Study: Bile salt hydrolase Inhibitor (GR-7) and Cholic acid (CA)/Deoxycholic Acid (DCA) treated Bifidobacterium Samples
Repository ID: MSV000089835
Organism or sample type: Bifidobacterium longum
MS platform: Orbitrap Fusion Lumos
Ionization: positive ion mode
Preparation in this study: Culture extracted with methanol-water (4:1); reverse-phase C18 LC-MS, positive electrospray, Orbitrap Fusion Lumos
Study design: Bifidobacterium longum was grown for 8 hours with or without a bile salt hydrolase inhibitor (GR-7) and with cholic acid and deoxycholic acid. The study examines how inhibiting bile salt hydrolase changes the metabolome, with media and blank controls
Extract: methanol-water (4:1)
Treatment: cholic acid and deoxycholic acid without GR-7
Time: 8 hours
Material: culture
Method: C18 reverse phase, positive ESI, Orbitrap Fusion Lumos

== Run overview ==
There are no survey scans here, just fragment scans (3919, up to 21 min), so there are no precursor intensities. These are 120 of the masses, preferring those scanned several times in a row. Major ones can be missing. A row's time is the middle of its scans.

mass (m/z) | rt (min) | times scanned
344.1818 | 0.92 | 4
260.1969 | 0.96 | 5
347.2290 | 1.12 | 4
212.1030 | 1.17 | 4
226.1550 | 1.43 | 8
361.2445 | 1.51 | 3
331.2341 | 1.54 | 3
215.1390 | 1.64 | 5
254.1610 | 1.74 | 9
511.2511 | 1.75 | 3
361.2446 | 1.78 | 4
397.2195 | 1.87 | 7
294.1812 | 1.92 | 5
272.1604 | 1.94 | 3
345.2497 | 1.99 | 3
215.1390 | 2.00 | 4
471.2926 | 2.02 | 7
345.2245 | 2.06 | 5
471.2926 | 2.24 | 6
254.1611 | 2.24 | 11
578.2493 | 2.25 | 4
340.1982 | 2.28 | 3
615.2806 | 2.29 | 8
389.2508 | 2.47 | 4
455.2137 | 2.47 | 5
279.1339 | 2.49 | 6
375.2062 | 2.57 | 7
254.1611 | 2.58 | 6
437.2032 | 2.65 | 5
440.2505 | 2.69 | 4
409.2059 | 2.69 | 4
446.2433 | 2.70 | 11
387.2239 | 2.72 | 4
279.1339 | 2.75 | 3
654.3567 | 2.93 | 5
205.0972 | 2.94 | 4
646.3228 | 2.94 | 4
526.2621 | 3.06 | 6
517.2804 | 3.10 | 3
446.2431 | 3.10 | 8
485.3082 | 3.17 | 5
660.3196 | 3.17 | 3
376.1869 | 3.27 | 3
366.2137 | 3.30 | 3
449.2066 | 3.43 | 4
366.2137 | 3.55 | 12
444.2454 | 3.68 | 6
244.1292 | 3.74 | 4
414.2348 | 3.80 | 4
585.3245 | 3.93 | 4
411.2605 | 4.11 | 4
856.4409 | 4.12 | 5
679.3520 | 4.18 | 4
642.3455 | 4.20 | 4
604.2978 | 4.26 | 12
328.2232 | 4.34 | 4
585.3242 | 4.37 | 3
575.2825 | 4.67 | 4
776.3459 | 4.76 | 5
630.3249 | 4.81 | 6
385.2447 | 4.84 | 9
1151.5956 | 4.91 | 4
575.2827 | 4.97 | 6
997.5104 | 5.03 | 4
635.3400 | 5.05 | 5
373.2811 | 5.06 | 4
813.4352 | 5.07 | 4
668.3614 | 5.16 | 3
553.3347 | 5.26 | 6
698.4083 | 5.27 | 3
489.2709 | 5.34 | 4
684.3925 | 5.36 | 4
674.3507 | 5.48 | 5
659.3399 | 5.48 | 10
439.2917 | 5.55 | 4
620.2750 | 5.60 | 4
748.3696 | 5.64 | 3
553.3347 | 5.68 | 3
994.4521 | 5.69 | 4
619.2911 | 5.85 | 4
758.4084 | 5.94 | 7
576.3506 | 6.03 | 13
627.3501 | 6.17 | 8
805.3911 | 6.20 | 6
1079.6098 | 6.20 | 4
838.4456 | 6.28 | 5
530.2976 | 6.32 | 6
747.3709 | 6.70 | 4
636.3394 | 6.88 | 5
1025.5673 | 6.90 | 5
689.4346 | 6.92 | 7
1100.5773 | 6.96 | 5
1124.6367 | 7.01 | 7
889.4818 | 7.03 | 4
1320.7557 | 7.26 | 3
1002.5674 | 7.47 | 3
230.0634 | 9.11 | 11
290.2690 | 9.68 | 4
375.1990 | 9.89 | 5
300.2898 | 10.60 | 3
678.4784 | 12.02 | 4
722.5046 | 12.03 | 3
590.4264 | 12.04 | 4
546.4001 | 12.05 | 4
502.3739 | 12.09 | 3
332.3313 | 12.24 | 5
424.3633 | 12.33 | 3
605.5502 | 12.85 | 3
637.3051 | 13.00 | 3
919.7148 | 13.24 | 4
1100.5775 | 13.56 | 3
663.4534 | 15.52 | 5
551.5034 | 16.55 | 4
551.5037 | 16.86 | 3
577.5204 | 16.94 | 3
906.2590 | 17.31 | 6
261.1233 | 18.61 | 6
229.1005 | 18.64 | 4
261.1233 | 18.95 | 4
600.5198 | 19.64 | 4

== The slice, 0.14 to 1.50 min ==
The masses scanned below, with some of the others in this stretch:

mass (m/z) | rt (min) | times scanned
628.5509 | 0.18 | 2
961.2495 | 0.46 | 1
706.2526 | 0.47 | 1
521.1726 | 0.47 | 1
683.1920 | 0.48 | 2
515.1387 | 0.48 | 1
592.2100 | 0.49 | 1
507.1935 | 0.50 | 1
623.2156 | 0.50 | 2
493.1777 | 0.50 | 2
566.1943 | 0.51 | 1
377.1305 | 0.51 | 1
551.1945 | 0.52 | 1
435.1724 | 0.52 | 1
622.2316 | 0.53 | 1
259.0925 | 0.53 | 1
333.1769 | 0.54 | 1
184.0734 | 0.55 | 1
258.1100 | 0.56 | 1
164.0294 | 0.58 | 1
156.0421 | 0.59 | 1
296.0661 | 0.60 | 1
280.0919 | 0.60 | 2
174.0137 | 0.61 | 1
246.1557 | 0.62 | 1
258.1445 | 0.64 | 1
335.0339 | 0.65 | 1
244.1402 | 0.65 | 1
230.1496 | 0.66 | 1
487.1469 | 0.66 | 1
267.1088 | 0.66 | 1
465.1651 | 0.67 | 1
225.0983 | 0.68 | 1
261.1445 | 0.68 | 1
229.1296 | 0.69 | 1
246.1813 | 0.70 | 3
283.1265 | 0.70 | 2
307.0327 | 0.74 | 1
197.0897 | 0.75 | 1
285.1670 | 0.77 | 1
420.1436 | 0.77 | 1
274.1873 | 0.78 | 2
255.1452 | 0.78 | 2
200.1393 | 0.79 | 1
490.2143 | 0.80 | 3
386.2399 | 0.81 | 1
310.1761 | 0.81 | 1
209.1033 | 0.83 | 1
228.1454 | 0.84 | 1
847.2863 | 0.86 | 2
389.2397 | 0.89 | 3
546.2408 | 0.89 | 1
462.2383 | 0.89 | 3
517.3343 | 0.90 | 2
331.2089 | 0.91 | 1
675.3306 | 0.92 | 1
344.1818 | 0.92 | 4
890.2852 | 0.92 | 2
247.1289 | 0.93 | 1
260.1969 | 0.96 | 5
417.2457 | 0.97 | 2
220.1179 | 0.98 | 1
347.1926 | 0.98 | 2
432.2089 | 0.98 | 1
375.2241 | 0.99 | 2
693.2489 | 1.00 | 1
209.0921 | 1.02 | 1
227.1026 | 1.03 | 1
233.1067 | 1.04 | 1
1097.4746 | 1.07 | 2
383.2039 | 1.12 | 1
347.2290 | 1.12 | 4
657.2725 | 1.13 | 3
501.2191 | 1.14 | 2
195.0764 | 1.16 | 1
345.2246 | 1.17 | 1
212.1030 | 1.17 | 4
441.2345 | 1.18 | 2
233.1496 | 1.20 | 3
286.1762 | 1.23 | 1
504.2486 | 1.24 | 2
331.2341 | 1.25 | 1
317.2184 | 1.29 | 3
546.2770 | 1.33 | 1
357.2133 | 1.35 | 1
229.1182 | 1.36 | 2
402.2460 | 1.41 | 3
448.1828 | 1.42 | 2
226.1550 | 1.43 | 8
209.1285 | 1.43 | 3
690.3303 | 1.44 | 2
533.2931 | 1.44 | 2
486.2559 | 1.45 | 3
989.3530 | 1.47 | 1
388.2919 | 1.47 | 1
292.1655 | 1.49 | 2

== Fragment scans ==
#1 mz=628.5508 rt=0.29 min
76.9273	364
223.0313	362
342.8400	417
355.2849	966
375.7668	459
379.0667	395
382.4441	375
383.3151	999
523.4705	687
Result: Ion formula probably C37H74NO6+.
Assigned peaks: 355.2849 C21H39O4+; 383.3151 C23H43O4+; 523.4705 C33H63O4+

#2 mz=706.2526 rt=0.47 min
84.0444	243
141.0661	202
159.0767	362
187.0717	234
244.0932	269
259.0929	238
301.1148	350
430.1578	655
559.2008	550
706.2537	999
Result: C26H40N7O16+; most likely C26H39N7O16 as [M+H]+. No structure assigned. Confidence 0.96.
Assigned peaks: 84.0444 C4H6NO+; 141.0661 C6H9N2O2+; 159.0767 C6H11N2O3+; 301.1148 C11H17N4O6+; 430.1578 C18H26N2O10+•; 706.2537 precursor
Candidates for C26H39N7O16 [M+H]+, with the chance of each: CC(NC(=O)C(N)CC(=O)O)C(=O)NC(CC(N)=O)C(=O)NC(CCC(=O)O)C(=O)NC(CCC(=O)O)C(=O)NC(CCC(=O)O)C(=O)O (in silico) (0.11); other (0.89)

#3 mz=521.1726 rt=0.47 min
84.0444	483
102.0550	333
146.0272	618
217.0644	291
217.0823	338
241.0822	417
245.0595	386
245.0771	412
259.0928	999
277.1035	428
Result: C19H29N4O13+; most likely C19H28N4O13 as [M+H]+. No structure assigned. Confidence 0.99.
Assigned peaks: 84.0444 C4H6NO+; 102.0550 C4H8NO2+; 217.0644 C16H9O+; 217.0823 C8H13N2O5+; 241.0822 C10H13N2O5+; 245.0595 C17H9O2+; 245.0771 C9H13N2O6+; 259.0928 C10H15N2O6+; 277.1035 C10H17N2O7+

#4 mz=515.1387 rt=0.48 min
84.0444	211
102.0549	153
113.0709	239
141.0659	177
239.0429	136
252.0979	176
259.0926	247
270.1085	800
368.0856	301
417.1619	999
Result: C16H28N4O13P+; most likely C16H27N4O13P as [M+H]+. No structure assigned. Confidence 0.99.
Assigned peaks: 84.0444 C4H6NO+; 102.0549 C4H8NO2+; 113.0709 C5H9N2O+; 141.0659 C6H9N2O2+; 239.0429 C6H12N2O6P+; 252.0979 C11H14N3O4+; 259.0926 C10H15N2O6+; 270.1085 C11H16N3O5+; 368.0856 C11H19N3O9P+; 417.1619 C16H25N4O9+ (loss of H3PO4)

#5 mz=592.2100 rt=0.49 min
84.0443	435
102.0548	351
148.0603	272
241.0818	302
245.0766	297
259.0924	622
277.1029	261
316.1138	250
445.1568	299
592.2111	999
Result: Ion formula probably C22H34N5O14+. Confidence 0.67.
Assigned peaks: 84.0443 C4H6NO+; 102.0548 C4H8NO2+; 148.0603 C5H10NO4+; 241.0818 C10H13N2O5+; 245.0766 C9H13N2O6+; 259.0924 C10H15N2O6+; 277.1029 C10H17N2O7+; 316.1138 C12H18N3O7+; 445.1568 C17H25N4O10+; 592.2111 precursor
Candidates for C22H33N5O14 [M+H]+, with the chance of each: NC(CCC(=O)O)C(=O)NC(CCC(=O)O)C(=O)NCC(=O)NC(CCC(=O)O)C(=O)NC(CCC(=O)O)C(=O)O (0.23); CC(NC(=O)C(N)CCC(=O)O)C(=O)NC(CCC(=O)O)C(=O)NC(CCC(=O)O)C(=O)NC(CC(=O)O)C(=O)O (0.08); NC(CCC(=O)O)C(=O)NCC(=O)NC(CCC(=O)O)C(=O)NC(CCC(=O)O)C(=O)NC(CCC(=O)O)C(=O)O (in silico) (0.08); other (0.61)

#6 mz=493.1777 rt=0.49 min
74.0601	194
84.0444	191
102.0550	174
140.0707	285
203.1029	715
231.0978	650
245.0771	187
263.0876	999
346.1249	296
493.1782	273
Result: C18H29N4O12+; most likely C18H28N4O12 as [M+H]+. No structure assigned. Confidence 1.00.
Assigned peaks: 74.0601 C3H8NO+; 84.0444 C4H6NO+; 102.0550 C4H8NO2+; 140.0707 C7H10NO2+; 203.1029 C8H15N2O4+; 231.0978 C9H15N2O5+; 245.0771 C9H13N2O6+; 263.0876 C9H15N2O7+; 346.1249 C13H20N3O8+; 493.1782 precursor
Candidates for C18H28N4O12 [M+H]+, with the chance of each: CC(O)C(N)C(=O)NC(CCC(=O)O)C(=O)NC(CC(=O)O)C(=O)NC(CCC(=O)O)C(=O)O (in silico) (0.18); other (0.82)

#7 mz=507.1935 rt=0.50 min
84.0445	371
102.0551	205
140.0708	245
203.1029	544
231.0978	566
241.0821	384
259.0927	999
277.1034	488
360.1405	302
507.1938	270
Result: C19H31N4O12+; most likely C19H30N4O12 as [M+H]+. No structure assigned. Confidence 1.00. Class: Polypeptides.
Assigned peaks: 84.0445 C4H6NO+; 102.0551 C4H8NO2+; 140.0708 C7H10NO2+; 203.1029 C8H15N2O4+; 231.0978 C9H15N2O5+; 241.0821 C10H13N2O5+; 259.0927 C10H15N2O6+; 277.1034 C10H17N2O7+; 360.1405 C14H22N3O8+; 507.1938 precursor
Candidates for C19H30N4O12 [M+H]+, with the chance of each: CC(O)C(N)C(=O)NC(CCC(=O)O)C(=O)NC(CCC(=O)O)C(=O)NC(CCC(=O)O)C(=O)O (in silico) (0.11); other (0.89)

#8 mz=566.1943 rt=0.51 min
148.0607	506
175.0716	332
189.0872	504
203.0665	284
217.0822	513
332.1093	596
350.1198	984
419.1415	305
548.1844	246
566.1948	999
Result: C20H32N5O14+; most likely C20H31N5O14 as [M+H]+. No structure assigned. Confidence 0.96. Class: Polypeptides.
Assigned peaks: 175.0716 C6H11N2O4+; 189.0872 C7H13N2O4+; 203.0665 C7H11N2O5+; 217.0822 C8H13N2O5+; 332.1093 C12H18N3O8+; 350.1198 C12H20N3O9+; 419.1415 C15H23N4O10+; 548.1844 C20H30N5O13+ (loss of H2O); 566.1948 precursor
Candidates for C20H31N5O14 [M+H]+, with the chance of each: NC(CO)C(=O)NC(CCC(=O)O)C(=O)NC(CC(=O)O)C(=O)NC(CO)C(=O)NC(CCC(=O)O)C(=O)O (in silico) (0.10); CC(O)C(NC(=O)C(N)CC(=O)O)C(=O)NC(CC(=O)O)C(=O)NC(CO)C(=O)NC(CCC(=O)O)C(=O)O (in silico) (0.05); other (0.85)

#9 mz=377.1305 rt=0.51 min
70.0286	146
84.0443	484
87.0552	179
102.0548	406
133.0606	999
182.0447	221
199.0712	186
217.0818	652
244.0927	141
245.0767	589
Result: C13H21N4O9+; most likely C13H20N4O9 as [M+H]+. No structure assigned. Confidence 0.98.
Assigned peaks: 70.0286 C3H4NO+; 84.0443 C4H6NO+; 87.0552 C3H7N2O+; 102.0548 C4H8NO2+; 133.0606 C4H9N2O3+; 182.0447 C8H8NO4+; 199.0712 C8H11N2O4+; 217.0818 C8H13N2O5+; 244.0927 C9H14N3O5+; 245.0767 C9H13N2O6+
Candidates for C13H20N4O9 [M+H]+, with the chance of each: Asp-Glu-Asn, NC(=O)CC(NC(=O)C(CCC(=O)O)NC(=O)C(N)CC(=O)O)C(=O)O (0.46); Glu-Asp-Asn, NC(=O)CC(NC(=O)C(CC(=O)O)NC(=O)C(N)CCC(=O)O)C(=O)O (0.03); other (0.51)

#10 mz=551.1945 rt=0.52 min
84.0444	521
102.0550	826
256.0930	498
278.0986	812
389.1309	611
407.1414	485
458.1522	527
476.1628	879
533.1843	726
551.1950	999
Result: C19H31N6O13+; most likely C19H30N6O13 as [M+H]+. No structure assigned. Confidence 0.99.
Assigned peaks: 84.0444 C4H6NO+; 102.0550 C4H8NO2+; 256.0930 C10H14N3O5+; 278.0986 C9H16N3O7+; 389.1309 C14H21N4O9+; 407.1414 C14H23N4O10+; 458.1522 C17H24N5O10+ (loss of C2H7NO3); 476.1628 C17H26N5O11+ (loss of C2H5NO2); 533.1843 C19H29N6O12+ (loss of H2O); 551.1950 precursor

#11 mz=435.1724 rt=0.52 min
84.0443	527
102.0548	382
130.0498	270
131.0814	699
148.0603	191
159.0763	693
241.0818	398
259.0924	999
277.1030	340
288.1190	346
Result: C16H27N4O10+; most likely C16H26N4O10 as [M+H]+. No structure assigned. Confidence 0.97. Class: Polypeptides.
Assigned peaks: 84.0443 C4H6NO+; 102.0548 C4H8NO2+; 130.0498 C5H8NO3+; 131.0814 C5H11N2O2+; 148.0603 C5H10NO4+; 159.0763 C6H11N2O3+; 241.0818 C10H13N2O5+; 259.0924 C10H15N2O6+; 277.1030 C10H17N2O7+; 288.1190 C11H18N3O6+
Candidates for C16H26N4O10 [M+H]+, with the chance of each: CC(NC(=O)C(N)CO)C(=O)NC(CCC(=O)O)C(=O)NC(CCC(=O)O)C(=O)O (in silico) (0.13); other (0.87)

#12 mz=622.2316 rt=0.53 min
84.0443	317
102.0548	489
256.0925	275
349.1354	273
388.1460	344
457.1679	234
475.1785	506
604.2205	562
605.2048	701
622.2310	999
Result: C22H36N7O14+; most likely C22H35N7O14 as [M+H]+. No structure assigned. Confidence 1.00.
Assigned peaks: 84.0443 C4H6NO+; 102.0548 C4H8NO2+; 256.0925 C10H14N3O5+; 349.1354 C12H21N4O8+; 388.1460 C14H22N5O8+; 457.1679 C17H25N6O9+; 475.1785 C17H27N6O10+; 604.2205 C22H34N7O13+ (loss of H2O); 605.2048 C22H33N6O14+ (loss of NH3); 622.2310 precursor

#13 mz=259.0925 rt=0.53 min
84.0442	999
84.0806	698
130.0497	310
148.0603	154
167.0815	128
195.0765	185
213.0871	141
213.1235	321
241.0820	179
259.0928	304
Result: The ion is C10H15N2O6+. Confidence 1.00.
Assigned peaks: 84.0442 C4H6NO+; 84.0806 C5H10N+; 130.0497 C5H8NO3+; 148.0603 C5H10NO4+; 167.0815 C8H11N2O2+ (loss of C2H4O4); 195.0765 C9H11N2O3+ (loss of CH2O2 + H2O); 213.0871 C9H13N2O4+ (loss of CH2O2); 241.0820 C10H13N2O5+ (loss of H2O); 259.0928 precursor

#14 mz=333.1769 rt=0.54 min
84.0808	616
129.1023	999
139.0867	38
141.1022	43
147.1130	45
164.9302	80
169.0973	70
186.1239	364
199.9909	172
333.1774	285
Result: C13H25N4O6+; most likely C13H24N4O6 as [M+H]+. No structure assigned. Confidence 0.96.
Assigned peaks: 84.0808 C5H10N+; 129.1023 C6H13N2O+; 141.1022 C7H13N2O+; 147.1130 C6H15N2O2+; 169.0973 C8H13N2O2+; 186.1239 C8H16N3O2+; 333.1774 precursor
Candidates for C13H24N4O6 [M+H]+, with the chance of each: Lys-Gly-Glu, NCCCCC(N)C(=O)NCC(=O)NC(CCC(=O)O)C(=O)O (0.17); Gly-Lys-Glu, NCCCCC(NC(=O)CN)C(=O)NC(CCC(=O)O)C(=O)O (0.11); other (0.72)

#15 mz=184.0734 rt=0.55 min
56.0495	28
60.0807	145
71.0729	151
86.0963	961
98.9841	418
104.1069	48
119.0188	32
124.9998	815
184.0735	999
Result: C5H15NO4P, seen as [M]+. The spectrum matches Phosphocholine, C(C[N+](C)(C)C)OP(=O)(O)O (MSI level 2).
Assigned peaks: 56.0495 C3H6N+; 60.0807 C3H10N+ protonated trimethylamine; 86.0963 C5H12N+ (loss of H3PO4); 98.9841 H4O4P+ (loss of C5H11N); 104.1069 C5H14NO+ choline; 124.9998 C2H6O4P+ (loss of C3H9N); 184.0735 precursor

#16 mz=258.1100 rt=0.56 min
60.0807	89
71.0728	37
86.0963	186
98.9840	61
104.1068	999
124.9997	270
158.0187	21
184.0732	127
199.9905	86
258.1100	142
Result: Neutral formula C8H20NO6P ([M+H]+); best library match Glycero-3-phosphocholine, SMILES C[N+](C)(C)CCOP(=O)([O-])OCC(O)CO.
Assigned peaks: 60.0807 C3H10N+; 86.0963 C5H12N+; 98.9840 H4O4P+; 104.1068 C5H14NO+; 124.9997 C2H6O4P+; 184.0732 C5H15NO4P+ (loss of C3H6O2); 258.1100 precursor

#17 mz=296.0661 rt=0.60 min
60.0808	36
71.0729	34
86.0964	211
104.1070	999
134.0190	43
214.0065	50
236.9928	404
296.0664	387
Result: Comes out with scan 16, and the two masses fit one molecule, C8H20NO6P, as [M+H]+ there and [M+K]+ here. [M+K]+ of C8H20NO6P: Glycero-3-phosphocholine, C[N+](C)(C)CCOP(=O)([O-])OCC(O)CO. Confidence 0.95.
Assigned peaks: 86.0964 C5H12N+; 104.1070 C5H14NO+ choline; 236.9928 C5H11KO6P+ from *CCOP(=O)([O-])OCC(O)CO; 296.0664 precursor
Candidates for C8H20NO6P [M+K]+, with the chance of each: Glycero-3-phosphocholine, C[N+](C)(C)CCOP(=O)([O-])OCC(O)CO (0.95); other (0.05)

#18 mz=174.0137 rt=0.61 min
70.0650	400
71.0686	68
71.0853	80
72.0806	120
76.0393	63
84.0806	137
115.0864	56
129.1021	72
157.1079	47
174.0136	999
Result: No formula scored well. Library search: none.

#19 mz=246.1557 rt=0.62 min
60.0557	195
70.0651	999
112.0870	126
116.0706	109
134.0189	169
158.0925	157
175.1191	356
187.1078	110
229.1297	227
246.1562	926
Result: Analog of 2-(2-amino-5-carbamimidamidopentanamido)-3-methylpentanoic acid (CCC(C)C(NC(=O)C(N)CCCN=C(N)N)C(=O)O); mass difference -42.0470, -C3H6. Ion C9H20N5O3+, neutral C9H19N5O3. The link is tentative.
Assigned peaks: 70.0651 C4H8N+; 112.0870 C5H10N3+; 116.0706 C5H10NO2+; 158.0925 C6H12N3O2+ (loss of C3H8N2O); 175.1191 C6H15N4O2+ (loss of C3H5NO); 187.1078 C8H15N2O3+ (loss of CH5N3); 229.1297 C9H17N4O3+ (loss of NH3); 246.1562 precursor

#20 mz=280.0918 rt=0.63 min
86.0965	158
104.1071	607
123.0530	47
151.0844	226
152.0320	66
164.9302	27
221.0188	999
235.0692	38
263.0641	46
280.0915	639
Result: Elutes with scan 16, and the two masses fit one molecule, C8H20NO6P, as [M+H]+ there and [M+Na]+ here. [M+Na]+ of C8H20NO6P: Glycero-3-phosphocholine, C[N+](C)(C)CCOP(=O)([O-])OCC(O)CO. Confidence 0.96. Class: Glycerophospholipids.
Assigned peaks: 86.0965 C5H12N+; 104.1071 C5H14NO+ choline; 221.0188 C5H11NaO6P+ from *CCOP(=O)([O-])OCC(O)CO; 280.0915 precursor
Candidates for C8H20NO6P [M+Na]+, with the chance of each: Glycero-3-phosphocholine, C[N+](C)(C)CCOP(=O)([O-])OCC(O)CO (0.96); other (0.04)

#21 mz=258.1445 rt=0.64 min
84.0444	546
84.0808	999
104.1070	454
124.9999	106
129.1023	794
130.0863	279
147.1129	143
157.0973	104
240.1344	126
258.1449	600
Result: The ion is C11H20N3O4+. Confidence 1.00.
Assigned peaks: 84.0444 C4H6NO+; 84.0808 C5H10N+; 104.1070 C5H14NO+; 129.1023 C6H13N2O+; 130.0863 C6H12NO2+; 147.1129 C6H15N2O2+; 157.0973 C7H13N2O2+; 240.1344 C11H18N3O3+ (loss of H2O); 258.1449 precursor

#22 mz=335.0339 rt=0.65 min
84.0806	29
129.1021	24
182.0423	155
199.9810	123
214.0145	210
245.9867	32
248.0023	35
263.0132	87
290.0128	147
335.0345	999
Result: C9H16N2NaO6S2+; most likely C9H16N2O6S2 as [M+Na]+. No structure assigned. Confidence 0.99. Class: Carboxylic acids and derivatives.
Assigned peaks: 84.0806 C5H10N+; 129.1021 C6H13N2O+; 182.0423 C6H9NNaO4+; 199.9810 C5H7NNaO2S2+; 214.0145 C6H9NNaO4S+; 245.9867 C6H9NNaO4S2+ (loss of C3H7NO2); 248.0023 C6H11NNaO4S2+ (loss of C3H5NO2); 263.0132 C6H12N2NaO4S2+ (loss of C3H4O2); 290.0128 C8H13NNaO5S2+ (loss of CH3NO); 335.0345 precursor
Candidates for C9H16N2O6S2 [M+Na]+, with the chance of each: CC(O)C(=O)NC(CSSCC(N)C(=O)O)C(=O)O (in silico) (0.11); CC(NC(CSSCC(N)C(=O)O)C(=O)O)C(=O)O (0.08); other (0.81)

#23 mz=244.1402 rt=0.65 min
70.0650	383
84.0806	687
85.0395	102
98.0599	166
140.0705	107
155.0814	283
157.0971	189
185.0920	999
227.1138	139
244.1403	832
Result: C9H18N5O3+; most likely C9H17N5O3 as [M+H]+. No structure assigned. Confidence 0.96.
Assigned peaks: 70.0650 C4H8N+; 84.0806 C5H10N+; 85.0395 C3H5N2O+; 98.0599 C5H8NO+; 140.0705 C7H10NO2+; 155.0814 C7H11N2O2+ (loss of C2H7N3O); 157.0971 C7H13N2O2+ (loss of C2H5N3O); 185.0920 C8H13N2O3+ (loss of CH5N3); 227.1138 C9H15N4O3+ (loss of NH3); 244.1403 precursor

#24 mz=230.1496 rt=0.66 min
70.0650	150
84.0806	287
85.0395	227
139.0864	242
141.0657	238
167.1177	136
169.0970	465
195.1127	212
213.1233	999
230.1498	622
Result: C10H20N3O3+; most likely C10H19N3O3 as [M+H]+. No structure assigned. Confidence 0.83.
Assigned peaks: 70.0650 C4H8N+; 84.0806 C5H10N+; 85.0395 C3H5N2O+; 139.0864 C7H11N2O+ (loss of C3H9NO2); 141.0657 C6H9N2O2+ (loss of C4H11NO); 167.1177 C9H15N2O+ (loss of CH5NO2); 169.0970 C8H13N2O2+ (loss of C2H7NO); 195.1127 C10H15N2O2+ (loss of H2O + NH3); 213.1233 C10H17N2O3+ (loss of NH3); 230.1498 precursor
Candidates for C10H19N3O3 [M+H]+, with the chance of each: CC(O)C1NC(=O)C(CCCCN)NC1=O (in silico) (0.13); other (0.87)

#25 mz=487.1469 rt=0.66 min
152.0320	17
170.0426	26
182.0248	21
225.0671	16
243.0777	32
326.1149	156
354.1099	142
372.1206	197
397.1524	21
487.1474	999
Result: C17H28N4NaO9S+; most likely C17H28N4O9S as [M+Na]+. No structure assigned. Confidence 0.90. Class: Polypeptides. This ion alone may not settle the call.
Assigned peaks: 152.0320 C5H7NNaO3+; 170.0426 C5H9NNaO4+; 182.0248 C6H9NNaO2S+; 326.1149 C12H21N3NaO4S+; 354.1099 C13H21N3NaO5S+; 372.1206 C13H23N3NaO6S+; 397.1524 C15H26N4NaO5S+ (loss of C2H2O4); 487.1474 precursor

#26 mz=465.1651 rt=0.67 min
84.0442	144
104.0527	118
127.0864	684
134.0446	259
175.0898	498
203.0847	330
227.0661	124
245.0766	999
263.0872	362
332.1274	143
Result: Elutes with scan 25, and together they fit one molecule, C17H28N4O9S, as [M+Na]+ there and [M+H]+ here. So this ion is probably C17H29N4O9S+.
Assigned peaks: 84.0442 C4H6NO+; 104.0527 C4H10NS+; 127.0864 C6H11N2O+; 134.0446 C4H8NO4+; 175.0898 C7H15N2OS+; 227.0661 C9H11N2O5+; 245.0766 C9H13N2O6+; 263.0872 C9H15N2O7+; 332.1274 C13H22N3O5S+
Candidates for C17H28N4O9S [M+H]+, with the chance of each: CSCCC(NC(=O)C(C)N)C(=O)NC(CCC(=O)O)C(=O)NC(CC(=O)O)C(=O)O (in silico) (0.18); other (0.82)

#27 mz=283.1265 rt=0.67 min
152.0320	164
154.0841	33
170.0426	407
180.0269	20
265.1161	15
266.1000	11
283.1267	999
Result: C11H20N2NaO5+; most likely C11H20N2O5 as [M+Na]+. No structure assigned. Confidence 0.99.
Assigned peaks: 152.0320 C5H7NNaO3+; 154.0841 C6H13NNaO2+; 170.0426 C5H9NNaO4+; 180.0269 C6H7NNaO4+; 283.1267 precursor
Candidates for C11H20N2O5 [M+Na]+, with the chance of each: gamma-Glutamylleucine, CC(C)CC(NC(=O)CCC(N)C(=O)O)C(=O)O (0.13); gamma-Glu-Ile, CCC(C)C(NC(=O)CCC(N)C(=O)O)C(=O)O (0.05); Leu-Glu, CC(C)CC(N)C(=O)NC(CCC(=O)O)C(=O)O (0.04); Glu-Leu, CC(C)CC(NC(=O)C(N)CCC(=O)O)C(=O)O (0.03); other (0.75)

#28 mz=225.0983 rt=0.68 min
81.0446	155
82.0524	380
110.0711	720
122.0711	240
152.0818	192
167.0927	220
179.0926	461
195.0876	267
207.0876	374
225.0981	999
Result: Level 3: related to the [M+H]+ ion of Ser-His, NC(CO)C(=O)NC(Cc1cnc[nH]1)C(=O)O, with -H2O (-18.0106 Da). That gives C9H13N4O3+. The link is tentative.
Assigned peaks: 81.0446 C4H5N2+; 110.0711 C5H8N3+; 122.0711 C6H8N3+; 152.0818 C7H10N3O+ (loss of C2H3NO2); 167.0927 C7H11N4O+ (loss of C2H2O2); 179.0926 C8H11N4O+ (loss of CH2O2); 195.0876 C8H11N4O2+ (loss of CH2O); 207.0876 C9H11N4O2+ (loss of H2O); 225.0981 precursor

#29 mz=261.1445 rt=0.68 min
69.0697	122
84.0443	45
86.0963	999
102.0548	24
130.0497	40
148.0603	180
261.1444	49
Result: Appears at about the same time as scan 27, and the two masses fit one molecule, C11H20N2O5, as [M+Na]+ there and [M+H]+ here. [M+H]+ of Leu-Glu (C11H20N2O5); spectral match. C(=O)(O)CCC(NC(=O)C(N)CC(C)C)C(=O)O Ambiguous: Isoleucylglutamate (CCC(C)C(N)C(=O)NC(CCC(=O)O)C(=O)O) fits too.
Assigned peaks: 69.0697 C5H9+; 84.0443 C4H6NO+; 86.0963 C5H12N+; 102.0548 C4H8NO2+; 130.0497 C5H8NO3+; 148.0603 C5H10NO4+; 261.1444 precursor

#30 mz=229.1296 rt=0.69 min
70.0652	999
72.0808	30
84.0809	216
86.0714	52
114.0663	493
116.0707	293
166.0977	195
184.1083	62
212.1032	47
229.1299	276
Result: Tentative: N(delta)-(5-Methyl-4-oxo-2-imidazolin-2-yl)ornithine (C9H16N4O3, [M+H]+), CC1N=C(NCCCC(N)C(=O)O)NC1=O, or a close isomer. The spectrum does not separate it from Cc1[nH]c(NCCCC(N)C(=O)O)nc1O.
Assigned peaks: 70.0652 C4H8N+; 86.0714 C3H8N3+; 114.0663 C4H8N3O+; 116.0707 C5H10NO2+; 166.0977 C8H12N3O+ (loss of CH5NO2); 184.1083 C8H14N3O2+ (loss of CH3NO); 212.1032 C9H14N3O3+ (loss of NH3); 229.1299 precursor

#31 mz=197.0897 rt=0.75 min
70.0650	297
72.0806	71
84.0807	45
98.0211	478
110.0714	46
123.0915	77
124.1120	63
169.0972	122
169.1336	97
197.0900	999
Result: Tentatively Gly-Val, CC(C)C(NC(=O)CN)C(=O)O or a related isomer (C7H14N2O3, [M+Na]+). This ion alone may not settle the call. Confidence 0.52.
Assigned peaks: 70.0650 C4H8N+; 72.0806 C4H10N+; 84.0807 C5H10N+; 98.0211 C2H5NNaO2+ (loss of C5H9NO); 123.0915 C7H11N2+; 197.0900 precursor

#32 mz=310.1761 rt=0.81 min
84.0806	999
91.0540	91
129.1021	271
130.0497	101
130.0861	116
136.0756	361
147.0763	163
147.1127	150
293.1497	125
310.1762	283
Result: [M+H]+ of C15H23N3O4; probably tyrosyllysine, NCCCCC(NC(=O)C(N)Cc1ccc(O)cc1)C(=O)O or a near isomer. Confidence 0.70.
Assigned peaks: 84.0806 C5H10N+; 91.0540 C7H7+; 129.1021 C6H13N2O+; 130.0497 C5H8NO3+; 130.0861 C6H12NO2+; 136.0756 C8H10NO+; 147.0763 C5H11N2O3+; 147.1127 C6H15N2O2+; 293.1497 C15H21N2O4+ (loss of NH3); 310.1762 precursor

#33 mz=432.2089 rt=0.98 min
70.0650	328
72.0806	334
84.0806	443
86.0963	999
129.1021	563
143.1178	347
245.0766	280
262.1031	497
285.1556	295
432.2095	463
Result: Ion formula probably C17H30N5O8+. This spectrum alone may not be enough to confirm it. Confidence 0.61.
Assigned peaks: 70.0650 C4H8N+; 72.0806 C4H10N+; 84.0806 C5H10N+; 86.0963 C5H12N+; 129.1021 C6H13N2O+; 143.1178 C7H15N2O+; 245.0766 C9H13N2O6+; 262.1031 C9H16N3O6+; 285.1556 C12H21N4O4+; 432.2095 precursor

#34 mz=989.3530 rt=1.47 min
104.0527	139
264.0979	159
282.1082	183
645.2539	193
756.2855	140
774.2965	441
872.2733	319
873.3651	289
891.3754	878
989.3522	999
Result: Losses from the precursor: H3PO4 to 891.3754. No formula scored well. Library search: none.

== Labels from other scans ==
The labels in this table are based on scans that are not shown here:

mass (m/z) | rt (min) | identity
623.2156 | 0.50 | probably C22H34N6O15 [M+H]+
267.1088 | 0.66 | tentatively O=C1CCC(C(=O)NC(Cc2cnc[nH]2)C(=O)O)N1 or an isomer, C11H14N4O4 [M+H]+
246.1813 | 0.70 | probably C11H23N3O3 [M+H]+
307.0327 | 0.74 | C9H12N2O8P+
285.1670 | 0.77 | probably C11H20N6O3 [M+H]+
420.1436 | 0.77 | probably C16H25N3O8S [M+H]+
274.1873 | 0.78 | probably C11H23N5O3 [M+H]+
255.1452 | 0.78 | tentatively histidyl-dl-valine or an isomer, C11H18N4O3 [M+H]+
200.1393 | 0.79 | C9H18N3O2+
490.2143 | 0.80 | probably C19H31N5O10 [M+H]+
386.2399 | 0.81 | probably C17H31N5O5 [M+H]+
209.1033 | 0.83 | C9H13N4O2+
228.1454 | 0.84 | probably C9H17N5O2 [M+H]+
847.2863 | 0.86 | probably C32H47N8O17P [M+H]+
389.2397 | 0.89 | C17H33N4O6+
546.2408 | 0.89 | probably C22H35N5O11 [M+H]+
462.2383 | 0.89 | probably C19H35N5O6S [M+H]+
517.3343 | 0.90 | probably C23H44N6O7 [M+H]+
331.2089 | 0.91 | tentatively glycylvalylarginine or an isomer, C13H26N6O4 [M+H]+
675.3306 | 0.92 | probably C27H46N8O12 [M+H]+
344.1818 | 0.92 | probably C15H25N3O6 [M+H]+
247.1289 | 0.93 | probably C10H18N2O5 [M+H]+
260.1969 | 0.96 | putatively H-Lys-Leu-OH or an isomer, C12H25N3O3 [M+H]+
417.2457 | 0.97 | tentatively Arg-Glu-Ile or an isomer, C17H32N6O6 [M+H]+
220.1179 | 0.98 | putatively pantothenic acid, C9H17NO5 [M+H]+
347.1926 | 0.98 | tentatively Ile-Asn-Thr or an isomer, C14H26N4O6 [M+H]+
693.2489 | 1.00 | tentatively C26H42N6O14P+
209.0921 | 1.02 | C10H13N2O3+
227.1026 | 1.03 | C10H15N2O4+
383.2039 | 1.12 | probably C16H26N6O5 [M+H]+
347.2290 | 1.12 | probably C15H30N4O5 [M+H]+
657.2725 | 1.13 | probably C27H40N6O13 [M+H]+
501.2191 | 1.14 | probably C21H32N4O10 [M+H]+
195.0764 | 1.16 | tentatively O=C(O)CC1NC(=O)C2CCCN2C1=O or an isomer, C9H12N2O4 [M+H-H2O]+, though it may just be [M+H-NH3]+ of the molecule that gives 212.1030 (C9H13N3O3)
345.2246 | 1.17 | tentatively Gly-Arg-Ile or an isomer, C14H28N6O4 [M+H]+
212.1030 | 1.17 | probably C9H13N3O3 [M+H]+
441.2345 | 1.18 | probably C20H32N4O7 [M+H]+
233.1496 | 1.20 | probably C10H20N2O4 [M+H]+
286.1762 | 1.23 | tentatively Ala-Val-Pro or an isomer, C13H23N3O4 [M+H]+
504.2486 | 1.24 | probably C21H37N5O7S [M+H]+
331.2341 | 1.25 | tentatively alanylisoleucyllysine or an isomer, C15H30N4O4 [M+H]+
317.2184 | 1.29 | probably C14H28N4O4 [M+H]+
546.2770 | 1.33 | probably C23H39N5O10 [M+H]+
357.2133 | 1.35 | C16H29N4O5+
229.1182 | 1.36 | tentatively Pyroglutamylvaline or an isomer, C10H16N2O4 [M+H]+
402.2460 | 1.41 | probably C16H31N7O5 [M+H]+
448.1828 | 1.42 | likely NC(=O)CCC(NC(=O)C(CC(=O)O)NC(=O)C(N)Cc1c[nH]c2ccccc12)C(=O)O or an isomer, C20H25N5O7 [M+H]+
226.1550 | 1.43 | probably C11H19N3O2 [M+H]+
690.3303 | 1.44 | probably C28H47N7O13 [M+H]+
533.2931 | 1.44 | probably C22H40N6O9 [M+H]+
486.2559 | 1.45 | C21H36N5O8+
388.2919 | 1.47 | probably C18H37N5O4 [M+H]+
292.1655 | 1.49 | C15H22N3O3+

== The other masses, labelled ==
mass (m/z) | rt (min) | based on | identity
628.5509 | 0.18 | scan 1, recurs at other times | tentatively C37H74NO6+ (perhaps background, or a peak's tail)
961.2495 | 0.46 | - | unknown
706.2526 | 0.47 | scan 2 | probably C26H39N7O16 [M+H]+
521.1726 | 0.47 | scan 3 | probably C19H28N4O13 [M+H]+
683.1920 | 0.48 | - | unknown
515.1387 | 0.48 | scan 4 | probably C16H27N4O13P [M+H]+
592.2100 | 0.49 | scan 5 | tentatively C22H34N5O14+
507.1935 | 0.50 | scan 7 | probably C19H30N4O12 [M+H]+
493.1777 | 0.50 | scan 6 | probably C18H28N4O12 [M+H]+
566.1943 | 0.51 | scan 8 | probably C20H31N5O14 [M+H]+
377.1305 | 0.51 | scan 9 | probably C13H20N4O9 [M+H]+
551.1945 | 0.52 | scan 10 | probably C19H30N6O13 [M+H]+
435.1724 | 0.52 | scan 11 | probably C16H26N4O10 [M+H]+
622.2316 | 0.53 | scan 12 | probably C22H35N7O14 [M+H]+
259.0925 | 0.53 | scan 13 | C10H15N2O6+
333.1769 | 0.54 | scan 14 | probably C13H24N4O6 [M+H]+
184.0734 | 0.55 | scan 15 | putatively Phosphocholine, C5H15NO4P [M]+
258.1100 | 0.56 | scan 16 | putatively Glycero-3-phosphocholine, C8H20NO6P [M+H]+
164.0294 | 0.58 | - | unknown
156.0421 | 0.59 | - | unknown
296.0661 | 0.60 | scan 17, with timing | probably [M+K]+ of the molecule that gives 258.1100 (putatively Glycero-3-phosphocholine)
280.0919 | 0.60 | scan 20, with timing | probably [M+Na]+ of the molecule that gives 258.1100 (putatively Glycero-3-phosphocholine)
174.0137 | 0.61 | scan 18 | unknown
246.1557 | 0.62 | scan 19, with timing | probably [M+NH4]+ of the molecule that gives 229.1296 (C9H16N4O3)
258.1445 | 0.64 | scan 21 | C11H20N3O4+
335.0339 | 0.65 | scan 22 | probably C9H16N2O6S2 [M+Na]+
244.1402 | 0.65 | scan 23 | probably C9H17N5O3 [M+H]+
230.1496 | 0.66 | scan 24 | probably C10H19N3O3 [M+H]+
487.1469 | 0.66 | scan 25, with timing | probably [M+Na]+ of the molecule that gives 465.1651 (C17H28N4O9S)
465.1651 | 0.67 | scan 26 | probably C17H28N4O9S [M+H]+
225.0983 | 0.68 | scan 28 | C9H13N4O3+
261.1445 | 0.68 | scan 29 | putatively Leu-Glu or an isomer, C11H20N2O5 [M+H]+
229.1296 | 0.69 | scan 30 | tentatively N(delta)-(5-Methyl-4-oxo-2-imidazolin-2-yl)ornithine or an isomer, C9H16N4O3 [M+H]+
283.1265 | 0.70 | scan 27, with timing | probably [M+Na]+ of the molecule that gives 261.1445 (putatively Leu-Glu or an isomer)
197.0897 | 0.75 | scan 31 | tentatively Gly-Val or an isomer, C7H14N2O3 [M+Na]+
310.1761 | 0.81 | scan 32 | likely tyrosyllysine or an isomer, C15H23N3O4 [M+H]+
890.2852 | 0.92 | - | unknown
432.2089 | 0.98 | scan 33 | tentatively C17H30N5O8+
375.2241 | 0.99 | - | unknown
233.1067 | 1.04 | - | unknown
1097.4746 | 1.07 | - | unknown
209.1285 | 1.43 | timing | probably [M+H-NH3]+ of the molecule that gives 226.1550 (C11H19N3O2)
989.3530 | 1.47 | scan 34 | unknown

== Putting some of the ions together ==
- At 0.56 min, 3 masses probably come from one molecule, putatively Glycero-3-phosphocholine (C8H20NO6P): 258.1100 [M+H]+, 280.0919 [M+Na]+ and 296.0661 [M+K]+.
- At 0.67 min, 2 masses probably come from one molecule, C17H28N4O9S: 465.1651 [M+H]+ and 487.1469 [M+Na]+.
- At 0.68 min, 2 masses probably come from one molecule, putatively Leu-Glu or an isomer (C11H20N2O5): 261.1445 [M+H]+ and 283.1265 [M+Na]+.
- At 0.69 min, 2 masses probably come from one molecule, tentatively N(delta)-(5-Methyl-4-oxo-2-imidazolin-2-yl)ornithine or an isomer (C9H16N4O3): 229.1296 [M+H]+ and 246.1557 [M+NH4]+.
- At 1.43 min, 2 masses probably come from one molecule, C11H19N3O2: 226.1550 [M+H]+ and 209.1285 [M+H-NH3]+.